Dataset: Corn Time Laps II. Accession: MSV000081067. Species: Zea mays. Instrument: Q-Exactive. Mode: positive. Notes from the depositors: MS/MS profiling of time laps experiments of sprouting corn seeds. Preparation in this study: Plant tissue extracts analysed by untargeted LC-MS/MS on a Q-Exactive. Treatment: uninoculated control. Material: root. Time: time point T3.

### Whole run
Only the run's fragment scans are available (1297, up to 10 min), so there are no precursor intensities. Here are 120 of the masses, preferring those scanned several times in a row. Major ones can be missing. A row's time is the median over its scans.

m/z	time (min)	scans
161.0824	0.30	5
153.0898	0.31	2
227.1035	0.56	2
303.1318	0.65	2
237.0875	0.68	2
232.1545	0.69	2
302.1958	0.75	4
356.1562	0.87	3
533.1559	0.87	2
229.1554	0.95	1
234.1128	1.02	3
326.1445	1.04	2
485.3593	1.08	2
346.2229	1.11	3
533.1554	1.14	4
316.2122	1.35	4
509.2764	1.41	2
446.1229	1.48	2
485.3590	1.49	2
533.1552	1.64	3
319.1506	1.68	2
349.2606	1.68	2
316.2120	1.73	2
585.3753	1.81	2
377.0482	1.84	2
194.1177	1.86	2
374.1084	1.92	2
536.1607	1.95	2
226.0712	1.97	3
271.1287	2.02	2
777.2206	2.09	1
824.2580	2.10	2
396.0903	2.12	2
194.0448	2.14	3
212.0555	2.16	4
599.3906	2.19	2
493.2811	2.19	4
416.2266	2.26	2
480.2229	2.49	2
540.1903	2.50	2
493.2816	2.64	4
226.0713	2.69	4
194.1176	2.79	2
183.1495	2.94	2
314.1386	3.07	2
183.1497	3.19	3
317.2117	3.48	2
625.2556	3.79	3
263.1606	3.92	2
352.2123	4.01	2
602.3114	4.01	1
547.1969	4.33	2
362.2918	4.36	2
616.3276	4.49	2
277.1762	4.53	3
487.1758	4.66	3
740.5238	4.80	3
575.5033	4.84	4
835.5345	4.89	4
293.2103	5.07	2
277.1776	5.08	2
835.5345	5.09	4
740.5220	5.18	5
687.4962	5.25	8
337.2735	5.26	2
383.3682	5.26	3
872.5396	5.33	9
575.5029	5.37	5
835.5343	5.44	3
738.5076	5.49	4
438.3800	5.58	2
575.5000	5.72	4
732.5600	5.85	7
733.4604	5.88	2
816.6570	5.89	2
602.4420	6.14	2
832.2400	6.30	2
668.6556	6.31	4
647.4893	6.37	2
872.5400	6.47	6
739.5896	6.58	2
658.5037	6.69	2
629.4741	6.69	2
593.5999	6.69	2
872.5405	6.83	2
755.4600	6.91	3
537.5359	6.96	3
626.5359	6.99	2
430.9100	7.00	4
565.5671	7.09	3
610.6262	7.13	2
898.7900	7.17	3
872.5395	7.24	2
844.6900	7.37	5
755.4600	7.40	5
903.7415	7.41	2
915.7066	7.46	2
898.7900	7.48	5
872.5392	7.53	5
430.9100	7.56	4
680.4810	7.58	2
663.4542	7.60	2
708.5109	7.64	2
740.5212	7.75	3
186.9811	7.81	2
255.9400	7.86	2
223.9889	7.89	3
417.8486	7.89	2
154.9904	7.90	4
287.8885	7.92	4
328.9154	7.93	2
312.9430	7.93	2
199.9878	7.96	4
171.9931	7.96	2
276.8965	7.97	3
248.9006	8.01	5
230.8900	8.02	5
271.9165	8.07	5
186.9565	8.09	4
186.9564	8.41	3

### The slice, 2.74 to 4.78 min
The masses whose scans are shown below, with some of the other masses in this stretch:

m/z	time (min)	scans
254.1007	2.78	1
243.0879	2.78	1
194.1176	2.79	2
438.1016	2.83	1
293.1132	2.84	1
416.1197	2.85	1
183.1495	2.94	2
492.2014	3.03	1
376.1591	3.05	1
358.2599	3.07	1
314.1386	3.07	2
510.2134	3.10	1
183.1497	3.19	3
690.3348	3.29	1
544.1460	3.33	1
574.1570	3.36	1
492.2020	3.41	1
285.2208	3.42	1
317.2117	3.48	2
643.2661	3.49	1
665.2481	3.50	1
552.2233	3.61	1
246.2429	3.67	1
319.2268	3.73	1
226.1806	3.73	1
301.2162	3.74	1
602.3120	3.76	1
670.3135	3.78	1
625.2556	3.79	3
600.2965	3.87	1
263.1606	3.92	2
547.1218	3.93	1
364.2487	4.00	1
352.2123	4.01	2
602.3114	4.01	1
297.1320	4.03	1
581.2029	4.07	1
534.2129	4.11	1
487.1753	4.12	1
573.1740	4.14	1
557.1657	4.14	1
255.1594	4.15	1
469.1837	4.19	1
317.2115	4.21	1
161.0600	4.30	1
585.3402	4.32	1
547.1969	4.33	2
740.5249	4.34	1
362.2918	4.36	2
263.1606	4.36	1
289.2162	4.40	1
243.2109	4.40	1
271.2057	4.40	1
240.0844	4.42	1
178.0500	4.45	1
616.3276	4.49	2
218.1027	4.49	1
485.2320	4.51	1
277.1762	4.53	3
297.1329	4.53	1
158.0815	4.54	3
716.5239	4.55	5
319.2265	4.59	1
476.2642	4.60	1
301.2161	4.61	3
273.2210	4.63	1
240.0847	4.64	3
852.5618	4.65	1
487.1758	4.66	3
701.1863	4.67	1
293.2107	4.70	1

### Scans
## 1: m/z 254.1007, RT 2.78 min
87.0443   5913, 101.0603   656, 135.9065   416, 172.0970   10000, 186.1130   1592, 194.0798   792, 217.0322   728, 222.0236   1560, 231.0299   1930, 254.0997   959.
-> [M+Na]+ of C10H17NO5; best candidate, uncertain: 2-[acetyl(2-acetyloxyethyl)amino]ethyl acetate, CC(=O)OCCN(CCOC(C)=O)C(C)=O.
Structure candidates for C10H17NO5 [M+Na]+, most likely first:
2-[acetyl(2-acetyloxyethyl)amino]ethyl acetate, CC(=O)OCCN(CCOC(C)=O)C(C)=O 0.63
other 0.37
Assigned peaks:
87.0443 C4H7O2+
101.0603 C5H9O2+
172.0970 C8H14NO3+
186.1130 C9H16NO3+
194.0798 C8H13NNaO3+
254.0997 C10H17NNaO5+ (precursor)

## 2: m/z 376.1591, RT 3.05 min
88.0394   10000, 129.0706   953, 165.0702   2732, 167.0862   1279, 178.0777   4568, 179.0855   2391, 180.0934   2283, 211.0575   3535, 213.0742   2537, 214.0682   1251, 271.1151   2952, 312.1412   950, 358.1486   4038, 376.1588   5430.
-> Neutral losses: H2O to 358.1486. Fragments with one fitting formula: 129.0706 C10H9+, 88.0394 C3H6NO2+. Tentative formulas, best first: C14H27NNaO9+, score 0.49; C20H26NO4S+, score 0.22.

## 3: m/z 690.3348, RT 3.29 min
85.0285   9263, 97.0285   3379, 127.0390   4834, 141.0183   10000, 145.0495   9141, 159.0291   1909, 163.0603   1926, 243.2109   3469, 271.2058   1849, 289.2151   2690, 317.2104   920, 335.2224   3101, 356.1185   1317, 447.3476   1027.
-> C32H52NO15+; most likely C32H48O15 as [M+NH4]+. No structure assigned.
Assigned peaks:
85.0285 C4H5O2+
97.0285 C5H5O2+
127.0390 C6H7O3+
141.0183 C6H5O4+
145.0495 C6H9O4+
159.0291 C6H7O5+
163.0603 C6H11O5+
243.2109 C18H27+
271.2058 C19H27O+
289.2151 C19H29O2+
317.2104 C20H29O3+
335.2224 C20H31O4+
356.1185 C12H22NO11+
447.3476 C28H47O4+

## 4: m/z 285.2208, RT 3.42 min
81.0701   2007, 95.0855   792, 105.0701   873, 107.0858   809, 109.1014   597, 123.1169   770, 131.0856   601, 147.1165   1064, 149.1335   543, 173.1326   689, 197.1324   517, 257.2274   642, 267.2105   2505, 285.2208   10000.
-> The ion is C20H29O+.
Assigned peaks:
81.0701 C6H9+
95.0855 C7H11+
105.0701 C8H9+
107.0858 C8H11+
109.1014 C8H13+
123.1169 C9H15+
131.0856 C10H11+
147.1165 C11H15+
149.1335 C11H17+
173.1326 C13H17+
197.1324 C15H17+
257.2274 C19H29+
267.2105 C20H27+
285.2208 C20H29O+ (precursor)

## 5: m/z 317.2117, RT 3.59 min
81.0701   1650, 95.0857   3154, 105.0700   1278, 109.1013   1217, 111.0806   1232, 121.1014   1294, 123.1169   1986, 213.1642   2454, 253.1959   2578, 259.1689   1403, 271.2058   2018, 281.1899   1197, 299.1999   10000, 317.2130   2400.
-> Level 3: related to the [M+H-H2O]+ ion of 12,15-dihydroxy-7-methyl-8-oxabicyclo[11.3.0]hexadeca-2,10-dien-9-one, CC1CCCC=CC2CC(O)CC2C(O)C=CC(=O)O1, with +C4H6 (+54.0470 Da). Ion formula C20H29O3+. The formula is firmer than the structure.
Assigned peaks:
81.0701 C6H9+
95.0857 C7H11+
105.0700 C8H9+
109.1013 C8H13+
121.1014 C9H13+
123.1169 C9H15+
213.1642 C16H21+
253.1959 C19H25+
271.2058 C19H27O+
281.1899 C20H25O+
299.1999 C20H27O2+
317.2130 C20H29O3+ (precursor)

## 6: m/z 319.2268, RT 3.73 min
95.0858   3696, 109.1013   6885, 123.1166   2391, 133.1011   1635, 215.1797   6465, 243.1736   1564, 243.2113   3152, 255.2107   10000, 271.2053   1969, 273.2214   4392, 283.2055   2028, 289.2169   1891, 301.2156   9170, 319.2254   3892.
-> The ion is C20H31O3+.
Assigned peaks:
95.0858 C7H11+
109.1013 C8H13+
123.1166 C9H15+
133.1011 C10H13+
215.1797 C16H23+
243.1736 C17H23O+
243.2113 C18H27+
255.2107 C19H27+
271.2053 C19H27O+
273.2214 C19H29O+
283.2055 C20H27O+
289.2169 C19H29O2+
301.2156 C20H29O2+
319.2254 C20H31O3+ (precursor)

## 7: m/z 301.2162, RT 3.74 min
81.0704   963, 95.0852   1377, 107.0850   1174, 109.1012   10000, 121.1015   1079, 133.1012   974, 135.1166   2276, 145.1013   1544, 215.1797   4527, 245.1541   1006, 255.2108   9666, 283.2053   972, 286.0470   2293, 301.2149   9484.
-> The ion is C20H29O2+.
Assigned peaks:
81.0704 C6H9+
95.0852 C7H11+
107.0850 C8H11+
109.1012 C8H13+
121.1015 C9H13+
133.1012 C10H13+
135.1166 C10H15+
145.1013 C11H13+
215.1797 C16H23+
245.1541 C16H21O2+
255.2108 C19H27+
283.2053 C20H27O+
301.2149 C20H29O2+ (precursor)

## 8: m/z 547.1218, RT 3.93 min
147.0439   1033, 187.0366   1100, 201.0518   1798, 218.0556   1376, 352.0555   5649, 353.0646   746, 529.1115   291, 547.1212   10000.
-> C27H24NaO11+; most likely C27H24O11 as [M+Na]+. No structure assigned.
Assigned peaks:
147.0439 C9H7O2+
187.0366 C9H8NaO3+
201.0518 C10H10NaO3+
218.0556 C10H11NaO4+•
352.0555 C17H13NaO7+•
529.1115 C27H22NaO10+
547.1212 C27H24NaO11+ (precursor)

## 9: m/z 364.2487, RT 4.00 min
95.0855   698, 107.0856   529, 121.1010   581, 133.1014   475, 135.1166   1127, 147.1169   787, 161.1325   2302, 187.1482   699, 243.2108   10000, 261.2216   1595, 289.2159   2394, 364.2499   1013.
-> The ion is C21H34NO4+. Class: Carboxylic acids and derivatives.
Assigned peaks:
95.0855 C7H11+
107.0856 C8H11+
121.1010 C9H13+
133.1014 C10H13+
135.1166 C10H15+
147.1169 C11H15+
161.1325 C12H17+
187.1482 C14H19+
243.2108 C18H27+
261.2216 C18H29O+
289.2159 C19H29O2+
364.2499 C21H34NO4+ (precursor)

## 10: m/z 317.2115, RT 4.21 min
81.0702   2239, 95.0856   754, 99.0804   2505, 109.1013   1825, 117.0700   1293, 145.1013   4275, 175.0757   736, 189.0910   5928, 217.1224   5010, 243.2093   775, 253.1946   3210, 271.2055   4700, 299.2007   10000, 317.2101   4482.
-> The ion is C20H29O3+.
Assigned peaks:
81.0702 C6H9+
95.0856 C7H11+
99.0804 C6H11O+
109.1013 C8H13+
117.0700 C9H9+
145.1013 C11H13+
175.0757 C11H11O2+
189.0910 C12H13O2+
217.1224 C14H17O2+
253.1946 C19H25+
271.2055 C19H27O+
299.2007 C20H27O2+
317.2101 C20H29O3+ (precursor)

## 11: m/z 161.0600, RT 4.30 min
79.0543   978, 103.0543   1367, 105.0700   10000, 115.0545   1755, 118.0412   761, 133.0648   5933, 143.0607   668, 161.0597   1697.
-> The ion is C10H9O2+.
Assigned peaks:
79.0543 C6H7+
103.0543 C8H7+
105.0700 C8H9+
115.0545 C9H7+
133.0648 C9H9O+
161.0597 C10H9O2+ (precursor)

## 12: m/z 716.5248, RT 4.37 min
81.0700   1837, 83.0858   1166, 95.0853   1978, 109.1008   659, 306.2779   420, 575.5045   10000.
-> Level 3: PE 34:2 | C39H74NO8P | [M+H]+.
Assigned peaks:
81.0700 C6H9+
83.0858 C6H11+
95.0853 C7H11+
109.1008 C8H13+
575.5045 C37H67O4+

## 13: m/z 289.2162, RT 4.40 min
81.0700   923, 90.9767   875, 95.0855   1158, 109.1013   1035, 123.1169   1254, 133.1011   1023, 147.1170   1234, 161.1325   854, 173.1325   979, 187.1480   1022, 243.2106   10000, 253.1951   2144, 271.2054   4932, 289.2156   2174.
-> The ion is C19H29O2+.
Assigned peaks:
81.0700 C6H9+
95.0855 C7H11+
109.1013 C8H13+
123.1169 C9H15+
133.1011 C10H13+
147.1170 C11H15+
161.1325 C12H17+
173.1325 C13H17+
187.1480 C14H19+
243.2106 C18H27+
253.1951 C19H25+
271.2054 C19H27O+
289.2156 C19H29O2+ (precursor)

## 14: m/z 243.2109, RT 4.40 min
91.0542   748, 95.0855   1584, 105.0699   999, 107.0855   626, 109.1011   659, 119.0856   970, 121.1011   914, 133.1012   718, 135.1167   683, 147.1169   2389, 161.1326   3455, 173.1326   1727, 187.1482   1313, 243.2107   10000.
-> The ion is C18H27+.
Assigned peaks:
91.0542 C7H7+
95.0855 C7H11+
105.0699 C8H9+
107.0855 C8H11+
109.1011 C8H13+
119.0856 C9H11+
121.1011 C9H13+
133.1012 C10H13+
135.1167 C10H15+
147.1169 C11H15+
161.1326 C12H17+
173.1326 C13H17+
187.1482 C14H19+
243.2107 C18H27+ (precursor)

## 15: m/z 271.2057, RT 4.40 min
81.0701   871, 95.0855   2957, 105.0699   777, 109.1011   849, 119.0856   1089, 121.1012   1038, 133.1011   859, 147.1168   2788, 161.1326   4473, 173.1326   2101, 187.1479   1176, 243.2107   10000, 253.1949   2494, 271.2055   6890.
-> The ion is C19H27O+. Class: Steroids and steroid derivatives.
Assigned peaks:
81.0701 C6H9+
95.0855 C7H11+
105.0699 C8H9+
109.1011 C8H13+
119.0856 C9H11+
121.1012 C9H13+
133.1011 C10H13+
147.1168 C11H15+
161.1326 C12H17+
173.1326 C13H17+
187.1479 C14H19+
243.2107 C18H27+
253.1949 C19H25+
271.2055 C19H27O+ (precursor)

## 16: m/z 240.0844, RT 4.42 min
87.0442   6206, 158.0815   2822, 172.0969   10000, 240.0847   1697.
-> C9H15NNaO5+; most likely C9H15NO5 as [M+Na]+. No structure assigned. Class: Carboxylic acids and derivatives. This ion alone may not settle the call.
Assigned peaks:
87.0442 C4H7O2+
158.0815 C7H12NO3+
172.0969 C8H14NO3+
240.0847 C9H15NNaO5+ (precursor)

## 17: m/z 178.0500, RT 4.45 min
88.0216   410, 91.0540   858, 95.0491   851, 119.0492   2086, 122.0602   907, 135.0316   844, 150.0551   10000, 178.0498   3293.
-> C9H8NO3+; most likely C9H7NO3 as [M+H]+. No structure assigned.
Structure candidates for C9H7NO3 [M+H]+, most likely first:
5-Methoxyisatin, COc1ccc2c(c1)C(=O)C(=O)N2 0.18
other 0.82
Assigned peaks:
91.0540 C7H7+
95.0491 C6H7O+
119.0492 C8H7O+
122.0602 C7H8NO+
150.0551 C8H8NO2+
178.0498 C9H8NO3+ (precursor)

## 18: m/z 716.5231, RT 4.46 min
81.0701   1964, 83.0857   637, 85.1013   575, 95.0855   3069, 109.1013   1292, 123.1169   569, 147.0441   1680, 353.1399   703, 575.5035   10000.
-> Lipid: PE 34:2 (C39H74NO8P, [M+H]+).
Assigned peaks:
81.0701 C6H9+
83.0857 C6H11+
85.1013 C6H13+
95.0855 C7H11+
109.1013 C8H13+
123.1169 C9H15+
147.0441 C9H7O2+
575.5035 C37H67O4+

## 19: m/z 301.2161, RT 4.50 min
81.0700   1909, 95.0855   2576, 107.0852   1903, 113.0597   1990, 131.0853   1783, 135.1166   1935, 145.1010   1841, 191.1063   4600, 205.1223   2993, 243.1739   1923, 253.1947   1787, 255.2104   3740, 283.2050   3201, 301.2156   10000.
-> The ion is C20H29O2+.
Assigned peaks:
81.0700 C6H9+
95.0855 C7H11+
107.0852 C8H11+
113.0597 C6H9O2+
131.0853 C10H11+
135.1166 C10H15+
145.1010 C11H13+
191.1063 C12H15O2+
205.1223 C13H17O2+
243.1739 C17H23O+
253.1947 C19H25+
255.2104 C19H27+
283.2050 C20H27O+
301.2156 C20H29O2+ (precursor)

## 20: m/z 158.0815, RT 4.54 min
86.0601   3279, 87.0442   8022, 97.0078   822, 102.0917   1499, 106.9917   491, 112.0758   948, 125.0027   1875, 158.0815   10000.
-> Best ion formula, uncertain: C7H12NO3+.
Assigned peaks:
86.0601 C4H8NO+
87.0442 C4H7O2+
102.0917 C5H12NO+
112.0758 C6H10NO+
158.0815 C7H12NO3+ (precursor)

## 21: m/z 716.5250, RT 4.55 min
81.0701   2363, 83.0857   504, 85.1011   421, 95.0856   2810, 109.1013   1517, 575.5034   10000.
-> [M+H]+ of PE 34:2, C39H74NO8P (rule-based lipid annotation).
Assigned peaks:
81.0701 C6H9+
83.0857 C6H11+
85.1011 C6H13+
95.0856 C7H11+
109.1013 C8H13+
575.5034 C37H67O4+

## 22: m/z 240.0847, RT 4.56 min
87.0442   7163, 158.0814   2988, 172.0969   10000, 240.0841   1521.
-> C9H15NNaO5+; most likely C9H15NO5 as [M+Na]+. No structure assigned. Class: Carboxylic acids and derivatives. This ion alone may not settle the call.
Assigned peaks:
87.0442 C4H7O2+
158.0814 C7H12NO3+
172.0969 C8H14NO3+
240.0841 C9H15NNaO5+ (precursor)

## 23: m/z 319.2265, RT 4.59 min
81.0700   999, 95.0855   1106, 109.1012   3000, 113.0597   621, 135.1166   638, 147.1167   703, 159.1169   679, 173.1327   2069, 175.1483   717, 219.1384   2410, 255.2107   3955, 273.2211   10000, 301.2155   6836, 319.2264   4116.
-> The ion is C20H31O3+.
Structure candidates, most likely first:
Isosteviol, CC12CCC3C(CCC4C(C)(C(=O)O)CCCC34C)(CC1=O)C2 as [M+H]+ 0.14
CC1(C(=O)O)CCCC2(C)C3CCC4CC3(CCC12)CC4(O)CO as [M+H-H2O]+ 0.06
Steviol, C=C1CC23CCC4C(C)(C(=O)O)CCCC4(C)C2CCC1(O)C3 as [M+H]+ 0.05
other 0.75
Assigned peaks:
81.0700 C6H9+
95.0855 C7H11+
109.1012 C8H13+
113.0597 C6H9O2+
135.1166 C10H15+
147.1167 C11H15+
159.1169 C12H15+
173.1327 C13H17+
175.1483 C13H19+
219.1384 C14H19O2+
255.2107 C19H27+
273.2211 C19H29O+
301.2155 C20H29O2+
319.2264 C20H31O3+ (precursor)

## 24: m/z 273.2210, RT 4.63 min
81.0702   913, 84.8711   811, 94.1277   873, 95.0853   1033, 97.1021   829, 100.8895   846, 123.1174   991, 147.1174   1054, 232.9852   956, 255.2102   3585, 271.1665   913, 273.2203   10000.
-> C19H29O+; most likely C19H28O as [M+H]+. No structure assigned.
Assigned peaks:
81.0702 C6H9+
95.0853 C7H11+
97.1021 C7H13+
123.1174 C9H15+
147.1174 C11H15+
255.2102 C19H27+
273.2203 C19H29O+ (precursor)

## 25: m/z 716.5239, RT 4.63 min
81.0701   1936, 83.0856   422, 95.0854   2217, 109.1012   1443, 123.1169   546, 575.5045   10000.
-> PE 34:2, C39H74NO8P, [M+H]+; phosphatidylethanolamine by its class-specific fragments. Sum composition; the individual chains are not resolved.
Assigned peaks:
81.0701 C6H9+
83.0856 C6H11+
95.0854 C7H11+
109.1012 C8H13+
123.1169 C9H15+
575.5045 C37H67O4+

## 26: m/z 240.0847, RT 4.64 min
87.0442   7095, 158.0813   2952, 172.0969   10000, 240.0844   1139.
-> C9H15NNaO5+; most likely C9H15NO5 as [M+Na]+. No structure assigned. Class: Carboxylic acids and derivatives. This ion alone may not settle the call.
Assigned peaks:
87.0442 C4H7O2+
158.0813 C7H12NO3+
172.0969 C8H14NO3+
240.0844 C9H15NNaO5+ (precursor)

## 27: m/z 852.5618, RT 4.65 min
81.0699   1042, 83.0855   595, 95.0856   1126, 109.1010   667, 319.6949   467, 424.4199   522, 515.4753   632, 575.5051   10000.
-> [M+NH4]+ of PI 34:2, C43H79O13P (rule-based lipid annotation). Only the total of carbons and double bonds is known.
Assigned peaks:
81.0699 C6H9+
83.0855 C6H11+
95.0856 C7H11+
109.1010 C8H13+
575.5051 C37H67O4+

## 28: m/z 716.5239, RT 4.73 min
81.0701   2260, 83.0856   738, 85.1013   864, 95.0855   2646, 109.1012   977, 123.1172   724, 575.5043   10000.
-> phosphatidylethanolamine; PE 34:2; C39H74NO8P; [M+H]+.
Assigned peaks:
81.0701 C6H9+
83.0856 C6H11+
85.1013 C6H13+
95.0855 C7H11+
109.1012 C8H13+
123.1172 C9H15+
575.5043 C37H67O4+

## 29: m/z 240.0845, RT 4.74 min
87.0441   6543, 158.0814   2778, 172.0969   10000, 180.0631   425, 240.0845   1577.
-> C9H15NNaO5+; most likely C9H15NO5 as [M+Na]+. No structure assigned. Class: Carboxylic acids and derivatives. This ion alone may not settle the call.
Assigned peaks:
87.0441 C4H7O2+
158.0814 C7H12NO3+
172.0969 C8H14NO3+
180.0631 C7H11NNaO3+
240.0845 C9H15NNaO5+ (precursor)

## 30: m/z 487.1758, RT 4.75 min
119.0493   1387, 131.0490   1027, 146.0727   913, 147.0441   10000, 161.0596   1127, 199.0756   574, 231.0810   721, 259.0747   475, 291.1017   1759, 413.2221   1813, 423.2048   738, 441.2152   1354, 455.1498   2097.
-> The ion is C29H27O7+.
Assigned peaks:
119.0493 C8H7O+
131.0490 C9H7O+
147.0441 C9H7O2+
161.0596 C10H9O2+
199.0756 C13H11O2+
231.0810 C17H11O+
259.0747 C18H11O2+
291.1017 C19H15O3+
455.1498 C28H23O6+

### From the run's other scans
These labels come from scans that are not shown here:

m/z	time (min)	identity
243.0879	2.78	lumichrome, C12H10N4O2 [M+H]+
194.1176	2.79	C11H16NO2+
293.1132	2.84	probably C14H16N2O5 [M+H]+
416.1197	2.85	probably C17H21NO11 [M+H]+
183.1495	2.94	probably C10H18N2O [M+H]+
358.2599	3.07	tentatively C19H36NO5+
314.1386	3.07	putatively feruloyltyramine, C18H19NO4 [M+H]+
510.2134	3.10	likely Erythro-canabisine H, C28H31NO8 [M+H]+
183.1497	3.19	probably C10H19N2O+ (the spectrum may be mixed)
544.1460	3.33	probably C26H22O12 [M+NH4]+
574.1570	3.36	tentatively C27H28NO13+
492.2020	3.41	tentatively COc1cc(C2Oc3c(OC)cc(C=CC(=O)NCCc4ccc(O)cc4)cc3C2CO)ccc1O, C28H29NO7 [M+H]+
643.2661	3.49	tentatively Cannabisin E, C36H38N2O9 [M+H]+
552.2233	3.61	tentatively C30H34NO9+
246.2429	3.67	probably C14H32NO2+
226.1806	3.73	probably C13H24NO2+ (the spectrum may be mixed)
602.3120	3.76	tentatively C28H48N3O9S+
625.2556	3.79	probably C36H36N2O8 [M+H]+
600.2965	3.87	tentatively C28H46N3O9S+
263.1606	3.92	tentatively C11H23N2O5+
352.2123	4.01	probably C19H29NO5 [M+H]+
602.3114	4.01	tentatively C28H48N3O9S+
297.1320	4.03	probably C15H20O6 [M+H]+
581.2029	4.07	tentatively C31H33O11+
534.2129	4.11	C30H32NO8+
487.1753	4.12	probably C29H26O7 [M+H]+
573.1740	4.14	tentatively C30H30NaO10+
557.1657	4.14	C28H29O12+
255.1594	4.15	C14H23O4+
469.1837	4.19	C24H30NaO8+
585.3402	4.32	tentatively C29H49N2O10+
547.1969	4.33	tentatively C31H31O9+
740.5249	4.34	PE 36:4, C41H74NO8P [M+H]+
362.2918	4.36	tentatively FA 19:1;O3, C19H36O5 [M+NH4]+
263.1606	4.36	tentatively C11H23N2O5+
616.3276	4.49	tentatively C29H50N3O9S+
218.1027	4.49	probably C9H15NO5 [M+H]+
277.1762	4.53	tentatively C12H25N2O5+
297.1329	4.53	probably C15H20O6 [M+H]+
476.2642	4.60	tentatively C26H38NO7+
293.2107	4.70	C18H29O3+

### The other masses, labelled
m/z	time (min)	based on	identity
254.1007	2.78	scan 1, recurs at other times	tentatively 2-[acetyl(2-acetyloxyethyl)amino]ethyl acetate, C10H17NO5 [M+Na]+, usually a lab contaminant (perhaps background, or a peak's tail)
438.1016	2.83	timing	probably [M+Na]+ of the molecule that gives 416.1197 (C17H21NO11)
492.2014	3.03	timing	probably [M+H-H2O]+ of the molecule that gives 510.2134 (likely Erythro-canabisine H)
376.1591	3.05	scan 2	unknown
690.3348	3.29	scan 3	probably C32H48O15 [M+NH4]+
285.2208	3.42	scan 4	C20H29O+
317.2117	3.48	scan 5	C20H29O3+
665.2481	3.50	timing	probably [M+Na]+ of the molecule that gives 643.2661 (tentatively Cannabisin E)
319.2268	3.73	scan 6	C20H31O3+
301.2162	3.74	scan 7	C20H29O2+
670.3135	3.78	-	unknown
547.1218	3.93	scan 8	probably C27H24O11 [M+Na]+
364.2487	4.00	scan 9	C21H34NO4+
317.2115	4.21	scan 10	C20H29O3+
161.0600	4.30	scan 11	C10H9O2+
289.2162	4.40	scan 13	C19H29O2+
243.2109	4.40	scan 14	C18H27+
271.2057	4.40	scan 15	C19H27O+
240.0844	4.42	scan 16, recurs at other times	probably C9H15NO5 [M+Na]+ (perhaps background, or a peak's tail)
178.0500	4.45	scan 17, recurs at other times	probably C9H7NO3 [M+H]+ (perhaps background, or a peak's tail)
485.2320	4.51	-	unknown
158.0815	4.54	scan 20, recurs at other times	tentatively C7H12NO3+ (perhaps background, or a peak's tail)
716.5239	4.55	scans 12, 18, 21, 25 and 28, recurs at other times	PE 34:2, C39H74NO8P [M+H]+ (perhaps background, or a peak's tail)
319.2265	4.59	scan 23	C20H31O3+
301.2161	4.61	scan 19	C20H29O2+
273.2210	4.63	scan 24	probably C19H28O [M+H]+
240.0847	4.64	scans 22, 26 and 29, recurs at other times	probably C9H15NO5 [M+Na]+ (perhaps background, or a peak's tail)
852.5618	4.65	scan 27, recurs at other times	PI 34:2, C43H79O13P [M+NH4]+ (perhaps background, or a peak's tail)
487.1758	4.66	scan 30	C29H27O7+
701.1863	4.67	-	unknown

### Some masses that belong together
- At 2.85 min, 2 masses probably come from one molecule, C17H21NO11: 416.1197 [M+H]+ and 438.1016 [M+Na]+.
- At 3.10 min, 2 masses probably come from one molecule, likely Erythro-canabisine H (C28H31NO8): 510.2134 [M+H]+ and 492.2014 [M+H-H2O]+.
- At 3.49 min, 2 masses probably come from one molecule, tentatively Cannabisin E (C36H38N2O9): 643.2661 [M+H]+ and 665.2481 [M+Na]+.